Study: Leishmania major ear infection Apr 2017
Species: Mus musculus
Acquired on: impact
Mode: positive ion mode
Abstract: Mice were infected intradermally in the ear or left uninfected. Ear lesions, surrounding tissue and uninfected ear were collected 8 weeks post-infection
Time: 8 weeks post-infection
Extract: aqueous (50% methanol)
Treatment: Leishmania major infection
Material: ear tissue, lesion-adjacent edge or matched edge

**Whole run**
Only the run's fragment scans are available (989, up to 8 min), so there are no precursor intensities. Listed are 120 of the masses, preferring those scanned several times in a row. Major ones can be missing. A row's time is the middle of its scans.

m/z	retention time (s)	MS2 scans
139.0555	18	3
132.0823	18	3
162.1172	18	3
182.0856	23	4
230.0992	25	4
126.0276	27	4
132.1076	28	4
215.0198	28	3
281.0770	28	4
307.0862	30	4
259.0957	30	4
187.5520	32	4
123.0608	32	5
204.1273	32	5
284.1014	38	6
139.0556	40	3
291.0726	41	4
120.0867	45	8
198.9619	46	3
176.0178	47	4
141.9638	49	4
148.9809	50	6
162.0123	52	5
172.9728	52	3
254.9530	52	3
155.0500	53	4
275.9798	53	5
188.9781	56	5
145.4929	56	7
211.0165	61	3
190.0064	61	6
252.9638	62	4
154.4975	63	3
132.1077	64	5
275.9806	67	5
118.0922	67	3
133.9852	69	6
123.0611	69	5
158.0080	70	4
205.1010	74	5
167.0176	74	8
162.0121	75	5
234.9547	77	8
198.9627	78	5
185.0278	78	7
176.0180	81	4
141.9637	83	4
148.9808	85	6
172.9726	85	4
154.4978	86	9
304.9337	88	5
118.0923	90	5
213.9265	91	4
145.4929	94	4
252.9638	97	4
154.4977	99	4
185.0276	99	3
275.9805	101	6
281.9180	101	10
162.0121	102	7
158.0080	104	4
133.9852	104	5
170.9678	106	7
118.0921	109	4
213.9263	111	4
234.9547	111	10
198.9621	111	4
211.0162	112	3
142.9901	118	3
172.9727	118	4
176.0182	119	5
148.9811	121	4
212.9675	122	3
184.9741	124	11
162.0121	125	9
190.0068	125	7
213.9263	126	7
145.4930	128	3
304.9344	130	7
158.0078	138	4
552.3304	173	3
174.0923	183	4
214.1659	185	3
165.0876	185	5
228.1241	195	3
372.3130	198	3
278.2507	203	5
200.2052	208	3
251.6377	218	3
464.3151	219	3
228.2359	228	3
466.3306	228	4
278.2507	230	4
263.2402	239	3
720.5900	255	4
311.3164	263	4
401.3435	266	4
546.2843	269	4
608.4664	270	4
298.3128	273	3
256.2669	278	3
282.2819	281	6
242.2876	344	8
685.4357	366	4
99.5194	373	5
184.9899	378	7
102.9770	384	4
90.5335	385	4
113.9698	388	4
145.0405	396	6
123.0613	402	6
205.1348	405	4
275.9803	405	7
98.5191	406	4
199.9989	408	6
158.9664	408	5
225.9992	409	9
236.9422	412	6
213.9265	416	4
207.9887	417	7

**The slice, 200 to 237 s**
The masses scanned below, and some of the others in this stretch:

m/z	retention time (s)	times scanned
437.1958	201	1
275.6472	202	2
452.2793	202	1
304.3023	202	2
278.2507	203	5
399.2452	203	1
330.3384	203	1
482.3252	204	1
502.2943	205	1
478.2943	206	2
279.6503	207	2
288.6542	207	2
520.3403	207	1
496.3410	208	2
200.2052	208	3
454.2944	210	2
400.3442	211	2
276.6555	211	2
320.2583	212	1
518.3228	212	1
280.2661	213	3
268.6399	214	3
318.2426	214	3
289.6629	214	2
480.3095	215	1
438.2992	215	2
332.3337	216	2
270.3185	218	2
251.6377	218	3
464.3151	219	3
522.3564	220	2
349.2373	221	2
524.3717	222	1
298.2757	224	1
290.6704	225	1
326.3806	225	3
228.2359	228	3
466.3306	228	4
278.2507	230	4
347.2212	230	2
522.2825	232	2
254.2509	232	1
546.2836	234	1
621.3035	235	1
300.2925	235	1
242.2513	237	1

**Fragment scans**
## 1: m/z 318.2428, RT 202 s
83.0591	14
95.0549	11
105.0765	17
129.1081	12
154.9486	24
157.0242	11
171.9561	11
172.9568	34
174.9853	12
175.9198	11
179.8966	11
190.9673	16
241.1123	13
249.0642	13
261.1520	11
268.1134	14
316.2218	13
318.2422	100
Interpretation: Tentative composition C20H32NO2+. Some main peaks are unassigned, so the spectrum may be mixed.

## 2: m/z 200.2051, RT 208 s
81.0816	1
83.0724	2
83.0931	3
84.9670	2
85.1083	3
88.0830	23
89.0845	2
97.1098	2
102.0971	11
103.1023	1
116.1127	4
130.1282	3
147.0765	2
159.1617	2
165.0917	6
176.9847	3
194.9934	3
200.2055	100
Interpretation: No confident match or formula.

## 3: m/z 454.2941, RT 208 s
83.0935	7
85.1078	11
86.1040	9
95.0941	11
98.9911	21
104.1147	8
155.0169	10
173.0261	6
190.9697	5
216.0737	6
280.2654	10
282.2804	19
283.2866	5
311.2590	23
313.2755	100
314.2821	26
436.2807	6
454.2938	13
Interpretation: lysophosphatidylethanolamine; LPE 16:0; C21H44NO7P; [M+H]+.
Peaks: 454.2938 precursor; 436.2807 C21H43NO6P+ loss of H2O; 313.2755 C19H37O3+; 311.2590 C19H35O3+; 282.2804 C18H36NO+; 280.2654 C18H34NO+

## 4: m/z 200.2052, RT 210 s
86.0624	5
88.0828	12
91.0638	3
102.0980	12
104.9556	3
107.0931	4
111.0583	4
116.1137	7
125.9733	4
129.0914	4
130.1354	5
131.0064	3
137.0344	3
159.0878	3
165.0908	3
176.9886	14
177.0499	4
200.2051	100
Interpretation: No confident match or formula.

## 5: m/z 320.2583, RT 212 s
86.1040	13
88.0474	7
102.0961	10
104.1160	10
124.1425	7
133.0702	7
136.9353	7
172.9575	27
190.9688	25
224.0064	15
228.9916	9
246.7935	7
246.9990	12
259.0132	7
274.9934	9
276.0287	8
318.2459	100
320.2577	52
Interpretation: Tentative composition C20H34NO2+.

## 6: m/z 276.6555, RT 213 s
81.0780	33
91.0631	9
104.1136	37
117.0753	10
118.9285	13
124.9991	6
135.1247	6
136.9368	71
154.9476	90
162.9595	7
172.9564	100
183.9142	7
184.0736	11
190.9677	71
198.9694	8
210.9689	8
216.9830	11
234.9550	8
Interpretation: Likely inorganic or metal-containing ion.

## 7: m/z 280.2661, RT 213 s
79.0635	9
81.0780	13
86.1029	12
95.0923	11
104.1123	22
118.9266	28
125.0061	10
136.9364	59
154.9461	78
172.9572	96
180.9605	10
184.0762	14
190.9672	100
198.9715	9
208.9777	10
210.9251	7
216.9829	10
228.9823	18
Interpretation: Tentative composition C18H34NO+. Possibly formed in the source. Some main peaks are unassigned, so the spectrum may be mixed.

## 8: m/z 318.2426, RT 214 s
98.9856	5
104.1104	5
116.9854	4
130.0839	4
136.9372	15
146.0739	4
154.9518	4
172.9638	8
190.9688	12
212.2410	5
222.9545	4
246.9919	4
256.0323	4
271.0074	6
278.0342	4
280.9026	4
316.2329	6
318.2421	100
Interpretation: Tentative composition C20H32NO2+.

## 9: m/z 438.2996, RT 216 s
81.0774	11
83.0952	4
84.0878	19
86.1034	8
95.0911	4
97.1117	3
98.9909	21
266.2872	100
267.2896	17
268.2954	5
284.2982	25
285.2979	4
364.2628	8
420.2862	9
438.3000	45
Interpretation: Tentatively the lipid LPE O-16:1 (C21H44NO6P, [M+H]+). This scan alone may not settle the call.
Peaks: 438.3000 precursor; 420.2862 C21H43NO5P+ loss of H2O; 364.2628 C18H39NO4P+ loss of C3H6O2; 284.2982 C18H38NO+; 266.2872 C18H36N+

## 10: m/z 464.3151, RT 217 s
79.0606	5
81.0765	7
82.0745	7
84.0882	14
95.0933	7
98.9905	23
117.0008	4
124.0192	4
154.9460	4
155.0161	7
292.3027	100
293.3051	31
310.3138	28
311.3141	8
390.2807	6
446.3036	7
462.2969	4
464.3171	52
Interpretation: Likely the lipid LPE O-18:2 (C23H46NO6P, [M+H]+).
Peaks: 464.3171 precursor; 446.3036 C23H45NO5P+ loss of H2O; 390.2807 C20H41NO4P+ loss of C3H6O2; 310.3138 C20H40NO+; 292.3027 C20H38N+

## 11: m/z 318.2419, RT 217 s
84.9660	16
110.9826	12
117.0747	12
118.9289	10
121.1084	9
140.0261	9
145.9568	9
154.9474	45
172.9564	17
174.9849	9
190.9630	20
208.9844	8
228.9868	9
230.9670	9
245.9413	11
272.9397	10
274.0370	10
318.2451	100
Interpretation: Tentative composition C20H32NO2+. Some main peaks are unassigned, so the spectrum may be mixed.

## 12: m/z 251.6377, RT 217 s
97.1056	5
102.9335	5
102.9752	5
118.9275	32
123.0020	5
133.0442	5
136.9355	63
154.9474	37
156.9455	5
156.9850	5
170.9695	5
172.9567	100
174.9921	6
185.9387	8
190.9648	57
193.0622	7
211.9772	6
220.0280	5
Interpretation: Likely inorganic or metal-containing ion.

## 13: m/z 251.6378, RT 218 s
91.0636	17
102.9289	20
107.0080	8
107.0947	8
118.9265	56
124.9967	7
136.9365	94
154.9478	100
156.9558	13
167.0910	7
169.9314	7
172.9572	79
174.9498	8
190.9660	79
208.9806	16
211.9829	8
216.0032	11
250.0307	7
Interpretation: Likely inorganic or metal-containing ion.

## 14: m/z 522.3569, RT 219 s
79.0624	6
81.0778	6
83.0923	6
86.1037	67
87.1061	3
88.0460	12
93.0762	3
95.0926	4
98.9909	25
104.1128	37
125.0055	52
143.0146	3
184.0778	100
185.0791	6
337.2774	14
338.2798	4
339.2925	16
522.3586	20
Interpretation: The ion is C26H53NO7P+. Some main peaks are unassigned, so the spectrum may be mixed.

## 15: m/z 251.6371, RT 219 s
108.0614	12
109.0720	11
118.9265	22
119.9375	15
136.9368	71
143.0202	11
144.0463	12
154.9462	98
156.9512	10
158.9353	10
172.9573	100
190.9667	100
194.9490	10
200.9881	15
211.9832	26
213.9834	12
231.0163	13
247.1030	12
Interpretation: Likely inorganic or metal-containing ion.

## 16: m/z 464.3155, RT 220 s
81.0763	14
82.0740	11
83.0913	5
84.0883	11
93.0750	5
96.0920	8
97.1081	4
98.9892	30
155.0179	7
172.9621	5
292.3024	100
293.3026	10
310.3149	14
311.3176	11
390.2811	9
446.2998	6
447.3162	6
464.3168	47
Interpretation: Likely the lipid LPE O-18:2 (C23H46NO6P, [M+H]+).
Peaks: 464.3168 precursor; 390.2811 C20H41NO4P+ loss of C3H6O2; 292.3024 C20H38N+

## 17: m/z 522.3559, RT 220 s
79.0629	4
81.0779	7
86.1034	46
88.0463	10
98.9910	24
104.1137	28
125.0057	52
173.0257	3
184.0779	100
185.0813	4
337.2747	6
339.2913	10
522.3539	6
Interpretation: The ion is C26H53NO7P+. Some main peaks are unassigned, so the spectrum may be mixed.

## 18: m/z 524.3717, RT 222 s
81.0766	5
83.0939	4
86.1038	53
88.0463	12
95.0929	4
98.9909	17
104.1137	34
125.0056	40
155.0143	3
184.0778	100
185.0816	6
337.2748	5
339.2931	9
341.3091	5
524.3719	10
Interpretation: The ion is C26H55NO7P+. This scan alone may not settle the call. Some main peaks are unassigned, so the spectrum may be mixed.

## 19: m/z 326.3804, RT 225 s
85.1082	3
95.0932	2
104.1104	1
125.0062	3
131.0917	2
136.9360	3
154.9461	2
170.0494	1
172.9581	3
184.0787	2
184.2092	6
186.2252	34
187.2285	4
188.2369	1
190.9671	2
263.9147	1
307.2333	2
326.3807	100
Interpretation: The ion is C22H48N+. This scan alone may not settle the call.

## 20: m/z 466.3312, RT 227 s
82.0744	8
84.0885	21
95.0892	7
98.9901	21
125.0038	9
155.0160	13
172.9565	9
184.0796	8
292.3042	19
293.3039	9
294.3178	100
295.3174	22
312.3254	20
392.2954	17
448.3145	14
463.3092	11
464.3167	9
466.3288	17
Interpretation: Tentatively the lipid LPE O-18:1 (C23H48NO6P, [M+H]+).
Peaks: 466.3288 precursor; 392.2954 C20H43NO4P+ loss of C3H6O2; 312.3254 C20H42NO+; 294.3178 C20H40N+

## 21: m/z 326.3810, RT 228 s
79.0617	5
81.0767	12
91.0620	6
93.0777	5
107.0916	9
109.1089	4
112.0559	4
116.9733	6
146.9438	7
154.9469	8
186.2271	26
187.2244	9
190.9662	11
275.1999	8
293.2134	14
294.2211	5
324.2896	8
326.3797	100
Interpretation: Tentative composition C22H48N+. This scan alone may not settle the call.

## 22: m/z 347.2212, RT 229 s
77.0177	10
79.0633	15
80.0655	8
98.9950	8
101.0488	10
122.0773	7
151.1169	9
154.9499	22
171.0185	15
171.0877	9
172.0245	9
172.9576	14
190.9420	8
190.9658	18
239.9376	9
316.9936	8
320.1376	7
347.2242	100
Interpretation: Tentative composition C21H31O4+. This scan alone may not settle the call.

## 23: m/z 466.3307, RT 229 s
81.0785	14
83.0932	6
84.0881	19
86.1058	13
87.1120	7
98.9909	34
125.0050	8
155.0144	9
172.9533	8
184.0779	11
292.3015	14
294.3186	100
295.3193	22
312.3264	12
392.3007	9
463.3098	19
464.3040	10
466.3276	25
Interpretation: Tentative composition C23H49NO6P+.

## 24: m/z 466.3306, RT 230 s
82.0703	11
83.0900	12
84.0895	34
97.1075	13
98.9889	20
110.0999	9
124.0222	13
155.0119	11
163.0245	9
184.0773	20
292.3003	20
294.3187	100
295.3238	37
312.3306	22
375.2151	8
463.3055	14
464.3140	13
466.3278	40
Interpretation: Tentatively the lipid LPE O-18:1 (C23H48NO6P, [M+H]+).

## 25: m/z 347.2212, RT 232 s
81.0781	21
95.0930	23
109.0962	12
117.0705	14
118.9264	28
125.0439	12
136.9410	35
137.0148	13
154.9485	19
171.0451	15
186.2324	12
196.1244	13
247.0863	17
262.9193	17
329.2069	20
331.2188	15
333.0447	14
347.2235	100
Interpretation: Tentative composition C21H31O4+. This scan alone may not settle the call. Some main peaks are unassigned, so the spectrum may be mixed.

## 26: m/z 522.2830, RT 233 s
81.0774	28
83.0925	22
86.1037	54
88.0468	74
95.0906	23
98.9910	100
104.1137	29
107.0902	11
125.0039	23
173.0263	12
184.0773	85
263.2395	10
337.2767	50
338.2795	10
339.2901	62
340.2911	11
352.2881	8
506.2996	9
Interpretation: Tentative composition C24H45NO9P+. Some main peaks are unassigned, so the spectrum may be mixed.

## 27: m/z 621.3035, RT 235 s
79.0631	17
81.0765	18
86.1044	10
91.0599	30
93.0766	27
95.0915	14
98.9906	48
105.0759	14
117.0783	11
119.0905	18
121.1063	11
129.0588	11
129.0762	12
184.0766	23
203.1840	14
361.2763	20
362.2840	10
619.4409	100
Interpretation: Tentative composition C29H50O12P+. This scan alone may not settle the call. Some main peaks are unassigned, so the spectrum may be mixed.

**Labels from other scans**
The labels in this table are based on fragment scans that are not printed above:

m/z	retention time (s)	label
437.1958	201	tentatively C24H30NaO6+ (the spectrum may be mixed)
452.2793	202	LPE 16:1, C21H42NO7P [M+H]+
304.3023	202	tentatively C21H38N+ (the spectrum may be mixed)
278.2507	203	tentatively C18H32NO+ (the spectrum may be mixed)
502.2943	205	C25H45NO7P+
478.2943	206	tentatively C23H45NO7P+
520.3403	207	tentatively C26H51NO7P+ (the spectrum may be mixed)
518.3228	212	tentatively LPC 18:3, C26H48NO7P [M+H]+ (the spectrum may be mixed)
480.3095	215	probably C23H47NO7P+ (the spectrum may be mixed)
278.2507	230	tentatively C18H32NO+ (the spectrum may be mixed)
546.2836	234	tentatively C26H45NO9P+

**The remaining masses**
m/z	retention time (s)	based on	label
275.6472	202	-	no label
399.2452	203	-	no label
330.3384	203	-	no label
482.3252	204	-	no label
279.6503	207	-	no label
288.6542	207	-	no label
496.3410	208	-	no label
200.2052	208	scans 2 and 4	no label
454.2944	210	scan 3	LPE 16:0, C21H44NO7P [M+H]+
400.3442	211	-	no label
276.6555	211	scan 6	probably an inorganic or metal-containing ion
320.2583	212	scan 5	tentatively C20H34NO2+
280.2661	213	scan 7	tentatively C18H34NO+ (the spectrum may be mixed)
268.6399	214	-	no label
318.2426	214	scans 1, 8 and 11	tentatively C20H32NO2+ (the spectrum may be mixed)
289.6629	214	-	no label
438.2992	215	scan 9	tentatively LPE O-16:1, C21H44NO6P [M+H]+
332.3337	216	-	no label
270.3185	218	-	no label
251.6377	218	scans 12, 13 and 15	probably an inorganic or metal-containing ion
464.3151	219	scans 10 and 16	likely LPE O-18:2, C23H46NO6P [M+H]+
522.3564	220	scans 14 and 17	probably C26H53NO7P+ (the spectrum may be mixed)
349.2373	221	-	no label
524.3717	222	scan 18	probably C26H55NO7P+ (the spectrum may be mixed)
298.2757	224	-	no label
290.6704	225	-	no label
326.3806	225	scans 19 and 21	probably C22H48N+
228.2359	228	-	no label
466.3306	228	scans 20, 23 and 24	tentatively LPE O-18:1, C23H48NO6P [M+H]+
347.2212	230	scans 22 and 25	tentatively C21H31O4+
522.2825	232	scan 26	tentatively C24H45NO9P+ (the spectrum may be mixed)
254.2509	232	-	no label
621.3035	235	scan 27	tentatively C29H50O12P+ (the spectrum may be mixed)
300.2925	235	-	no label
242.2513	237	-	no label